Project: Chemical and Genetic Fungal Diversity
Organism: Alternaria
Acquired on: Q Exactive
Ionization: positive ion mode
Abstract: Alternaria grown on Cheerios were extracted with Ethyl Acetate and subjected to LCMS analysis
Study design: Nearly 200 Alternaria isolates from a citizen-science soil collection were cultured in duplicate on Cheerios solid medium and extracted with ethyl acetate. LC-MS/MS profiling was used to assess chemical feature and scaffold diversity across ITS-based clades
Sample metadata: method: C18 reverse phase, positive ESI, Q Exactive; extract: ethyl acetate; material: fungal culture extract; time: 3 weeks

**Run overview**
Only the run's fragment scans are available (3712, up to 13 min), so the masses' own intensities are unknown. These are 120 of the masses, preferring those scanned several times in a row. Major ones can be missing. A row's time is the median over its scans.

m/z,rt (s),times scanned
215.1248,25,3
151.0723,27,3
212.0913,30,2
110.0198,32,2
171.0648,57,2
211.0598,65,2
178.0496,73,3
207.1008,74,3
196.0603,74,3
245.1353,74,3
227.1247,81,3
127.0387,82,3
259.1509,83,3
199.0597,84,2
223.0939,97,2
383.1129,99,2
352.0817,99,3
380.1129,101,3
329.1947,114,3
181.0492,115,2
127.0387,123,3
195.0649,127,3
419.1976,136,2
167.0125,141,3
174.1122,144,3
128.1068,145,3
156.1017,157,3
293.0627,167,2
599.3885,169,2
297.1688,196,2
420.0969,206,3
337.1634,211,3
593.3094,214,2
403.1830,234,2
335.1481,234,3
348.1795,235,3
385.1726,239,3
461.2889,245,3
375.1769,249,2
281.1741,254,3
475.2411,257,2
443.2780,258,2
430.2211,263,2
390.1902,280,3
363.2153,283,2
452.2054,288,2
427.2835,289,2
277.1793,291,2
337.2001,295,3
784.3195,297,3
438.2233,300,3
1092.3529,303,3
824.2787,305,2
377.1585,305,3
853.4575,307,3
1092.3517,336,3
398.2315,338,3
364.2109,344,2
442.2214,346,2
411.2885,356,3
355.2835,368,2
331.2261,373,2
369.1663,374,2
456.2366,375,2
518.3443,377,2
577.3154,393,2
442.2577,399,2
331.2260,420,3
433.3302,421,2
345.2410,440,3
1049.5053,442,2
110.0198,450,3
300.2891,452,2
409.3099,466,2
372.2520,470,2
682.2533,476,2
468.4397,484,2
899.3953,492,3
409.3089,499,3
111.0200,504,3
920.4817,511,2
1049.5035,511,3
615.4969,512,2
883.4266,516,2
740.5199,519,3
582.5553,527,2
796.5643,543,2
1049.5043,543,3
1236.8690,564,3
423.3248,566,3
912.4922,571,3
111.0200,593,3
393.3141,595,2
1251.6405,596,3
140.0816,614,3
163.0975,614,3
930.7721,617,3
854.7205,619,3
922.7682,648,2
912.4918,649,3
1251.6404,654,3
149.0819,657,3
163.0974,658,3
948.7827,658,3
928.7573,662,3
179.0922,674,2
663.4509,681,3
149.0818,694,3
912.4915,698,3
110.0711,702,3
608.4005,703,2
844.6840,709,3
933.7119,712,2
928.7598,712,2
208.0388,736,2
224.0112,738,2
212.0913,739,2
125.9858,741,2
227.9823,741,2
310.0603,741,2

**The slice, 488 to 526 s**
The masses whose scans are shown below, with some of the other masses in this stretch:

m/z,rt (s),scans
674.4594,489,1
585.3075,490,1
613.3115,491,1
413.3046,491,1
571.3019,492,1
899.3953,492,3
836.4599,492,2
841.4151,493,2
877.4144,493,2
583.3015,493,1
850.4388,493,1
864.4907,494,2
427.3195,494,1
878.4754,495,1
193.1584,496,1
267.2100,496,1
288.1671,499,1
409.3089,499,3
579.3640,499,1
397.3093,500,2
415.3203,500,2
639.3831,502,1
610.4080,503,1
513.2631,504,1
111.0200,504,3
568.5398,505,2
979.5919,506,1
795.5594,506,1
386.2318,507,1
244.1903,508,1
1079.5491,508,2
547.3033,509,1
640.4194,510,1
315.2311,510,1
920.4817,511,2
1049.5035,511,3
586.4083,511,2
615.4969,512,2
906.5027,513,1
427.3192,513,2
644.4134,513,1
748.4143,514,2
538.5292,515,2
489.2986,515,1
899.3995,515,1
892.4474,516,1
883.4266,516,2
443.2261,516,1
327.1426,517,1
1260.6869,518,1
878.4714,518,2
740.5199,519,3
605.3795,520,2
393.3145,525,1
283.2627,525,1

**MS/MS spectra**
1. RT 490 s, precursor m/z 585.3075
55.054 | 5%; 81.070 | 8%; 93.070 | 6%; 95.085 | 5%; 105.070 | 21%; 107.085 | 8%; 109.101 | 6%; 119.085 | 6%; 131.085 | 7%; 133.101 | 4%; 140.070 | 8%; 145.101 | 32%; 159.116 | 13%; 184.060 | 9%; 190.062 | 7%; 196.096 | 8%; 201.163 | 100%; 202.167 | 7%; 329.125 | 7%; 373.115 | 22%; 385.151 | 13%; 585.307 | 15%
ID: Ranked ion formulas (unconfirmed): C37H42N2NaO3+ 0.12; C33H46ClN2O5+ 0.08. By mass alone: 159.116 C12H15+, 145.101 C11H13+, 140.070 C7H10NO2+, 131.085 C10H11+, 119.085 C9H11+, 109.101 C8H13+, 107.085 C8H11+, 105.070 C8H9+, 95.085 C7H11+, 93.070 C7H9+, 81.070 C6H9+.

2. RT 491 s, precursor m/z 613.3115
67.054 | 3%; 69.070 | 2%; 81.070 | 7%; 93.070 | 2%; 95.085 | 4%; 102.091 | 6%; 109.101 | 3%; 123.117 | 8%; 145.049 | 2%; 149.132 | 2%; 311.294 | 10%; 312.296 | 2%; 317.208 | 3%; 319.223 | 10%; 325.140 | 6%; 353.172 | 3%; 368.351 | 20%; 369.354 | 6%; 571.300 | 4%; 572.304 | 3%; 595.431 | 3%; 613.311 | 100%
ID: Ranked ion formulas (unconfirmed): C34H49N2O4S2+ 0.27. Mass differences fit C2H2O to 571.300. By mass alone: 149.132 C11H17+, 145.049 C6H9O4+, 123.117 C9H15+, 109.101 C8H13+, 102.091 C5H12NO+, 95.085 C7H11+, 93.070 C7H9+, 81.070 C6H9+, 69.070 C5H9+, 67.054 C5H7+.

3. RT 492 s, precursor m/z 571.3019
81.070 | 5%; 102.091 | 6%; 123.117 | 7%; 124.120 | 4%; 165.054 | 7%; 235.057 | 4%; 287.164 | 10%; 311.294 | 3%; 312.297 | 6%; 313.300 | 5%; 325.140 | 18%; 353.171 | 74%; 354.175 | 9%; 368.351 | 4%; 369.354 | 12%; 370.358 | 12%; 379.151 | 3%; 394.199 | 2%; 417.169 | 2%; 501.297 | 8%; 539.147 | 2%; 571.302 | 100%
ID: By mass alone: 123.117 C9H15+, 102.091 C5H12NO+, 81.070 C6H9+.

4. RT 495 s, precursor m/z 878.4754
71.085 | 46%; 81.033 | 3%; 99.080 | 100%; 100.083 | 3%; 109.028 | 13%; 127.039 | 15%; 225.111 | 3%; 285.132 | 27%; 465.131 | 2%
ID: Ion formula probably C42H72NO18+. (p = 0.57).
Annotated peaks:
  m/z 285.132 C14H21O6+
  m/z 127.039 C6H7O3+
  m/z 109.028 C6H5O2+
  m/z 99.080 C6H11O+
  m/z 71.085 C5H11+

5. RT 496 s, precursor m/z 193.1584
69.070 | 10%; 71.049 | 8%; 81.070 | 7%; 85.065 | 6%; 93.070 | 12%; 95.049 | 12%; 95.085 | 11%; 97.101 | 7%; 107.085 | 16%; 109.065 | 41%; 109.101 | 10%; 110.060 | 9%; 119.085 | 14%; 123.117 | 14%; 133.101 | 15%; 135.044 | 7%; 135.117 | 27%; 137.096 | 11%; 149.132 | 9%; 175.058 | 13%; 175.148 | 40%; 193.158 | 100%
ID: Composition C13H21O+; not identified further. (p = 1.00).
Ranked candidates for C13H20O [M+H]+:
  Ionone, CC(=O)C=CC1C(C)=CCCC1(C)C: 39%
  pseudoionone, CC(=O)C=CC=C(C)CCC=C(C)C: 10%
  7-methyl-4-propan-2-yl-1,3,3a,4,5,7a-hexahydroinden-2-one, CC1=CCC(C(C)C)C2CC(=O)CC12: 4%
  something else: 47%
Annotated peaks:
  m/z 193.158 C13H21O+ (precursor)
  m/z 175.148 C13H19+ loss of H2O
  m/z 149.132 C11H17+ loss of C2H4O
  m/z 137.096 C9H13O+ loss of C4H8
  m/z 135.117 C10H15+ loss of C3H6O
  m/z 133.101 C10H13+ loss of C3H8O
  m/z 123.117 C9H15+ loss of C4H6O
  m/z 119.085 C9H11+ loss of C4H10O
  m/z 109.101 C8H13+ loss of C5H8O
  m/z 109.065 C7H9O+ loss of C6H12
  m/z 107.085 C8H11+ loss of C5H10O
  m/z 97.101 C7H13+ loss of C6H8O
  m/z 95.085 C7H11+ loss of C6H10O
  m/z 95.049 C6H7O+ loss of C7H14
  m/z 93.070 C7H9+ loss of C6H12O
  m/z 85.065 C5H9O+ loss of C8H12
  m/z 81.070 C6H9+ loss of C7H12O
  m/z 71.049 C4H7O+ loss of C9H14
  m/z 69.070 C5H9+ loss of C8H12O

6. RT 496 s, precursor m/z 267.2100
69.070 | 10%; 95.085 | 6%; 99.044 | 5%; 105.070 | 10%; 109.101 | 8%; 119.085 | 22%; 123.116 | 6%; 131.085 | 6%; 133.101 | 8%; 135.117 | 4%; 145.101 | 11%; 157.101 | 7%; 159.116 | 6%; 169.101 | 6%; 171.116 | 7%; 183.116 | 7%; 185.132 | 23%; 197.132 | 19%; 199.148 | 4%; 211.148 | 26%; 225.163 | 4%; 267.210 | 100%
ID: Composition C20H27+; not identified further. (p = 1.00).
Annotated peaks:
  m/z 267.210 C20H27+ (precursor)
  m/z 225.163 C17H21+ loss of C3H6
  m/z 211.148 C16H19+ loss of C4H8
  m/z 199.148 C15H19+ loss of C5H8
  m/z 197.132 C15H17+ loss of C5H10
  m/z 185.132 C14H17+ loss of C6H10
  m/z 183.116 C14H15+ loss of C6H12
  m/z 171.116 C13H15+ loss of C7H12
  m/z 169.101 C13H13+ loss of C7H14
  m/z 159.116 C12H15+ loss of C8H12
  m/z 157.101 C12H13+ loss of C8H14
  m/z 145.101 C11H13+ loss of C9H14
  m/z 135.117 C10H15+ loss of C10H12
  m/z 133.101 C10H13+ loss of C10H14
  m/z 131.085 C10H11+ loss of C10H16
  m/z 123.116 C9H15+ loss of C11H12
  m/z 119.085 C9H11+ loss of C11H16
  m/z 109.101 C8H13+ loss of C12H14
  m/z 105.070 C8H9+ loss of C12H18
  m/z 95.085 C7H11+ loss of C13H16
  m/z 69.070 C5H9+ loss of C15H18

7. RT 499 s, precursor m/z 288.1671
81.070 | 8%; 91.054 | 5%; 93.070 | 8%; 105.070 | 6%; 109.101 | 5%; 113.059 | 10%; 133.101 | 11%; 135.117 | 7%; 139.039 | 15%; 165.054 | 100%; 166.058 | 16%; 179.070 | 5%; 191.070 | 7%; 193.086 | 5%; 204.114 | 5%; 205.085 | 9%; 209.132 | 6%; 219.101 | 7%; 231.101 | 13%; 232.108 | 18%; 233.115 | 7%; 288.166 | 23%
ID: Composition C18H23O3+; not identified further. The selected precursor is its M+1 isotope peak. (p = 0.90)

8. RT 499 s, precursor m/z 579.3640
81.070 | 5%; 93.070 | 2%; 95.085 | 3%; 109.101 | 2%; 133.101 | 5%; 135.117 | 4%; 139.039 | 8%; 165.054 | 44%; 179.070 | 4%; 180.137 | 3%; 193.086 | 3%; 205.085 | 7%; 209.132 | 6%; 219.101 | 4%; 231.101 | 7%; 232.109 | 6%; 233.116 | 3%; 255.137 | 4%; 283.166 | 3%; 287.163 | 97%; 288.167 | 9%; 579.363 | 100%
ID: Ranked ion formulas (unconfirmed): C31H51N2O8+ 0.13. By mass alone: 139.039 C7H7O3+, 133.101 C10H13+, 81.070 C6H9+.

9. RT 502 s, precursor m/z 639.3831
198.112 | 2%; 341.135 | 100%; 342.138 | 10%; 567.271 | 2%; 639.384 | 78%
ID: Ranked ion formulas (unconfirmed): C33H55N2O10+ 0.14.

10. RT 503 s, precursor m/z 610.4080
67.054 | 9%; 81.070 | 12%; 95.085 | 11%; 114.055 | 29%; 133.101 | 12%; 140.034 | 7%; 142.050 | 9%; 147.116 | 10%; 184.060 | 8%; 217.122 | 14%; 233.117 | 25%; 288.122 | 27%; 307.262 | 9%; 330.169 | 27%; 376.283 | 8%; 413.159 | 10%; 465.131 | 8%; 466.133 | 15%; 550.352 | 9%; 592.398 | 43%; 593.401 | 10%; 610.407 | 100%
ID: Ion formula probably C37H56NO6+. A better scan would help confirm this. (p = 0.70).
Annotated peaks:
  m/z 610.407 C37H56NO6+ (precursor)
  m/z 592.398 C37H54NO5+ loss of H2O
  m/z 550.352 C34H48NO5+ loss of C3H8O
  m/z 376.283 C23H38NO3+
  m/z 330.169 C19H24NO4+
  m/z 307.262 C20H35O2+
  m/z 288.122 C16H18NO4+
  m/z 233.117 C14H17O3+
  m/z 217.122 C14H17O2+
  m/z 184.060 C8H10NO4+
  m/z 147.116 C11H15+
  m/z 142.050 C6H8NO3+
  m/z 140.034 C6H6NO3+
  m/z 133.101 C10H13+
  m/z 114.055 C5H8NO2+
  m/z 95.085 C7H11+
  m/z 81.070 C6H9+
  m/z 67.054 C5H7+

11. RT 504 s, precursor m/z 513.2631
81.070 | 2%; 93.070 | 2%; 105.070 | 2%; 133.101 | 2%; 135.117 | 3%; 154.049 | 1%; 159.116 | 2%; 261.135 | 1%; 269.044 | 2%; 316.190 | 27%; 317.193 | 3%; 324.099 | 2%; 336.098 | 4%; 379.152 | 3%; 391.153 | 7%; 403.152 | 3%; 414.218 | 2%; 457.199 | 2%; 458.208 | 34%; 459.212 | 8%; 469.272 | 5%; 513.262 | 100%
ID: Mass differences fit CO2 to 469.272. By mass alone: 135.117 C10H15+, 133.101 C10H13+, 105.070 C8H9+, 93.070 C7H9+, 81.070 C6H9+.

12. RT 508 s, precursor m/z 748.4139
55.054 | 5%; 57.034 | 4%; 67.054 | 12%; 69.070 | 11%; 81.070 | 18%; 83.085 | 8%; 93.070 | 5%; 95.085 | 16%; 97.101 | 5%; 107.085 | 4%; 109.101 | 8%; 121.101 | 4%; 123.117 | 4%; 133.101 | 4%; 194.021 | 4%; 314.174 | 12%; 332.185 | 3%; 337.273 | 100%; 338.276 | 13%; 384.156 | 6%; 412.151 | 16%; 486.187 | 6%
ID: Ranked ion formulas (unconfirmed): C42H58N3O9+ 0.13. By mass alone: 109.101 C8H13+, 97.101 C7H13+, 95.085 C7H11+, 83.085 C6H11+, 81.070 C6H9+, 69.070 C5H9+, 67.054 C5H7+, 55.054 C4H7+.

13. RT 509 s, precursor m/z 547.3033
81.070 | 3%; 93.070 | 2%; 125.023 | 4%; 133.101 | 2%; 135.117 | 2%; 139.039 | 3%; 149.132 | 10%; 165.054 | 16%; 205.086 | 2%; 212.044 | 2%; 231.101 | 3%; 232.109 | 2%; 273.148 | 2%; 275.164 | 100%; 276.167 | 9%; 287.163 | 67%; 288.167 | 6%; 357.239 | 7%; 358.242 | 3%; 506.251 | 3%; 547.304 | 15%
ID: Ranked ion formulas (unconfirmed): C26H47N2O8S+ 0.33. By mass alone: 149.132 C11H17+.

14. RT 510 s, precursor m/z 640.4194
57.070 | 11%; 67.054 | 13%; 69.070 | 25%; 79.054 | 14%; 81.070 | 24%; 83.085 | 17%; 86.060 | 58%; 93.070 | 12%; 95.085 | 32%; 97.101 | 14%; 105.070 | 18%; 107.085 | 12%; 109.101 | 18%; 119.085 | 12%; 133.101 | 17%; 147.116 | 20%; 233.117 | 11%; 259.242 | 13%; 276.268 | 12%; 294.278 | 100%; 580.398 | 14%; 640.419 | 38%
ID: Ion formula probably C38H58NO7+. (p = 0.60).
Annotated peaks:
  m/z 640.419 C38H58NO7+ (precursor)
  m/z 580.398 C36H54NO5+ loss of C2H4O2
  m/z 294.278 C19H36NO+
  m/z 276.268 C19H34N+
  m/z 259.242 C19H31+
  m/z 233.117 C14H17O3+
  m/z 147.116 C11H15+
  m/z 133.101 C10H13+
  m/z 119.085 C9H11+
  m/z 109.101 C8H13+
  m/z 107.085 C8H11+
  m/z 105.070 C8H9+
  m/z 97.101 C7H13+
  m/z 95.085 C7H11+
  m/z 93.070 C7H9+
  m/z 86.060 C4H8NO+
  m/z 83.085 C6H11+
  m/z 81.070 C6H9+
  m/z 79.054 C6H7+
  m/z 69.070 C5H9+
  m/z 67.054 C5H7+
  m/z 57.070 C4H9+

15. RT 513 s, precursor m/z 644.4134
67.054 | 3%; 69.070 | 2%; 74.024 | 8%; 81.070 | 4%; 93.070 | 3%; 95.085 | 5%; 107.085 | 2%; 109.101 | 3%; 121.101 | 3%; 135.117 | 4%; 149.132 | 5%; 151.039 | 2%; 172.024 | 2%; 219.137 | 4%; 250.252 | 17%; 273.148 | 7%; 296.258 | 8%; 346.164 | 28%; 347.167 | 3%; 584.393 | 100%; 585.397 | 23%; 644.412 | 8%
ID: Ion formula probably C37H58NO8+. (p = 0.82).
Annotated peaks:
  m/z 644.412 C37H58NO8+ (precursor)
  m/z 584.393 C35H54NO6+ loss of C2H4O2
  m/z 346.164 C19H24NO5+
  m/z 296.258 C18H34NO2+
  m/z 273.148 C17H21O3+
  m/z 250.252 C17H32N+
  m/z 149.132 C11H17+
  m/z 95.085 C7H11+
  m/z 81.070 C6H9+
  m/z 74.024 C2H4NO2+

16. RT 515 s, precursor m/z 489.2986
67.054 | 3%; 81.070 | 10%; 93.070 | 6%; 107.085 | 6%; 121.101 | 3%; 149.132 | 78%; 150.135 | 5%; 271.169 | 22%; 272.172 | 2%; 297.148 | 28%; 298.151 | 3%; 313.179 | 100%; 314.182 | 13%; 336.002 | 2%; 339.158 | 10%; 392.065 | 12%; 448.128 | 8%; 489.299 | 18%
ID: Ranked ion formulas (unconfirmed): C32H41O4+ 0.88. Under C32H41O4+: assigned product ions: 339.158 C21H23O4+, 313.179 C20H25O3+, 297.148 C19H21O3+, 271.169 C18H23O2+, 149.132 C11H17+, 107.085 C8H11+, 93.070 C7H9+, 81.070 C6H9+.

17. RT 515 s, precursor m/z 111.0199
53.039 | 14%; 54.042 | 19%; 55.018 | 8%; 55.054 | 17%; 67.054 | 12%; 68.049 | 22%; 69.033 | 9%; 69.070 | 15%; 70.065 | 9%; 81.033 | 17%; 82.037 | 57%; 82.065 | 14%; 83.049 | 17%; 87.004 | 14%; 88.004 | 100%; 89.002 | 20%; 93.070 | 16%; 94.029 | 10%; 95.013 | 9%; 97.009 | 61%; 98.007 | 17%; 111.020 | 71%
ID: By mass alone: 55.018 C3H3O+.

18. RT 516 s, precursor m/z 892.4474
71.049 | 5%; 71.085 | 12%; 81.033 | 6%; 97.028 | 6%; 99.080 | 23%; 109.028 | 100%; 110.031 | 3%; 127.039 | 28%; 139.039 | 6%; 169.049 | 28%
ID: Ion formula probably C42H70NO19+. (p = 0.62).
Annotated peaks:
  m/z 169.049 C8H9O4+
  m/z 139.039 C7H7O3+
  m/z 127.039 C6H7O3+
  m/z 109.028 C6H5O2+
  m/z 99.080 C6H11O+
  m/z 97.028 C5H5O2+
  m/z 81.033 C5H5O+
  m/z 71.085 C5H11+
  m/z 71.049 C4H7O+

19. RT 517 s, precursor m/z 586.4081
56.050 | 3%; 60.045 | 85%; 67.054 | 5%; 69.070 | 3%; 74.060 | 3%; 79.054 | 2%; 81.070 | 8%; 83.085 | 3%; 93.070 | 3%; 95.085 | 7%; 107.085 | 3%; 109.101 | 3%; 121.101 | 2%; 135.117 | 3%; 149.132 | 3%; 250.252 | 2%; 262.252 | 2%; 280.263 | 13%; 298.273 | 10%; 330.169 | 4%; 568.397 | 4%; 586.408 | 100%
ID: Composition C35H56NO6+; not identified further. (p = 0.93).
Annotated peaks:
  m/z 586.408 C35H56NO6+ (precursor)
  m/z 568.397 C35H54NO5+ loss of H2O
  m/z 330.169 C19H24NO4+
  m/z 298.273 C18H36NO2+
  m/z 280.263 C18H34NO+
  m/z 95.085 C7H11+
  m/z 81.070 C6H9+
  m/z 67.054 C5H7+
  m/z 60.045 C2H6NO+

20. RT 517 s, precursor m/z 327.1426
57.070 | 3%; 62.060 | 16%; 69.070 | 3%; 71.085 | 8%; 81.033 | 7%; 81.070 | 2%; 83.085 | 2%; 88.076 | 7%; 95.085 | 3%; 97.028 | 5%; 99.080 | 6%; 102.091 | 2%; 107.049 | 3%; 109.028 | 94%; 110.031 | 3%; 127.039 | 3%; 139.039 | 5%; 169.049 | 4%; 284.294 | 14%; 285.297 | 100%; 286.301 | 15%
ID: Composition C16H23O7+; not identified further. A better scan would help confirm this. Much of the strong signal is not assigned to this ion.

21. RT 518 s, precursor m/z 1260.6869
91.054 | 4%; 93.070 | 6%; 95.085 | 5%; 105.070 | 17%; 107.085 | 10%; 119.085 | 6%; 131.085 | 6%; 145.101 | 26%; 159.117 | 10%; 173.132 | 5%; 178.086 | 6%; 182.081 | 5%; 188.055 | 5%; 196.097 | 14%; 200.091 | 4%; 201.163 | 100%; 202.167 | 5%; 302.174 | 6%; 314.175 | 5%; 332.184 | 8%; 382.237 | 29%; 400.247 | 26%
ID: By mass alone: 159.117 C12H15+, 145.101 C11H13+, 131.085 C10H11+, 119.085 C9H11+, 107.085 C8H11+, 105.070 C8H9+, 93.070 C7H9+.

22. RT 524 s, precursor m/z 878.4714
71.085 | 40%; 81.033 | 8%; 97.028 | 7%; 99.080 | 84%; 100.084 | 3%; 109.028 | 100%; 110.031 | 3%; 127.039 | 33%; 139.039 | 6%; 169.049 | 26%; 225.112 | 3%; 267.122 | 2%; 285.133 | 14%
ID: C42H72NO18+; most likely C42H68O18 as [M+NH4]+. No structure assigned. (p = 0.83).
Annotated peaks:
  m/z 285.133 C14H21O6+
  m/z 169.049 C8H9O4+
  m/z 139.039 C7H7O3+
  m/z 127.039 C6H7O3+
  m/z 109.028 C6H5O2+
  m/z 99.080 C6H11O+
  m/z 97.028 C5H5O2+
  m/z 81.033 C5H5O+
  m/z 71.085 C5H11+

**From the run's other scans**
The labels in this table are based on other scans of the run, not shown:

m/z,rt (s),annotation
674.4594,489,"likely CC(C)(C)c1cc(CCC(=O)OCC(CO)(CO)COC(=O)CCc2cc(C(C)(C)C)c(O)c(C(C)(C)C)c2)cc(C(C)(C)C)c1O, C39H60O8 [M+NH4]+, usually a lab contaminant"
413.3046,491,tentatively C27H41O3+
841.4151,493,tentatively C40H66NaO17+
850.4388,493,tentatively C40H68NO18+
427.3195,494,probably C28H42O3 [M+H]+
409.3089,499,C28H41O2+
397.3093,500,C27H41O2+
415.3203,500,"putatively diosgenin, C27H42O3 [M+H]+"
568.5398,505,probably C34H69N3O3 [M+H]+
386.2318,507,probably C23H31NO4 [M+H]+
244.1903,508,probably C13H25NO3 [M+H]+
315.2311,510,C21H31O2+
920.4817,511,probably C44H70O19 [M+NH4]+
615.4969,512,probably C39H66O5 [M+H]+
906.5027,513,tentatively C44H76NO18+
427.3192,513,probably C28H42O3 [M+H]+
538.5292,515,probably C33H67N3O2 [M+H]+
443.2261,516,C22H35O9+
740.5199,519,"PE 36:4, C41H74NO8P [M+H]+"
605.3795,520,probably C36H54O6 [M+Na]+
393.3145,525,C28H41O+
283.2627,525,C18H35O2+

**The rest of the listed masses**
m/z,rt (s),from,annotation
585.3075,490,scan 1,no label
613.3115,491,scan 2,no label
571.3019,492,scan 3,no label
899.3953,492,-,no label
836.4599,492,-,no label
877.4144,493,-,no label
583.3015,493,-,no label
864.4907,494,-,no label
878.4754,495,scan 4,tentatively C42H72NO18+
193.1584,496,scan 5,C13H21O+
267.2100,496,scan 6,C20H27+
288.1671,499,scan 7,perhaps an isotope peak of C18H23O3+
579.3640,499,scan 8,no label
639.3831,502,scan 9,no label
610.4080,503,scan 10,tentatively C37H56NO6+
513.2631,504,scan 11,no label
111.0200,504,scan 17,no label
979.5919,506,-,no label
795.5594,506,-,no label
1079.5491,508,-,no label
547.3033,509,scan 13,no label
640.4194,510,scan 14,tentatively C38H58NO7+
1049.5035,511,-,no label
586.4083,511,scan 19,C35H56NO6+
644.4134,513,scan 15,tentatively C37H58NO8+
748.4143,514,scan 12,no label
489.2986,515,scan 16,no label
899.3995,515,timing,probably [M+K]+ of the molecule that gives 878.4714 (C42H68O18)
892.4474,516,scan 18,tentatively C42H70NO19+
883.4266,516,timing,probably [M+Na]+ of the molecule that gives 878.4714 (C42H68O18)
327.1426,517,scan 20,probably C16H23O7+ (the spectrum may be mixed)
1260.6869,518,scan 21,no label
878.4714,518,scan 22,probably C42H68O18 [M+NH4]+

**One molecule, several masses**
- At 518 s, 3 masses probably come from one molecule, C42H68O18: 878.4714 [M+NH4]+, 883.4266 [M+Na]+ and 899.3995 [M+K]+.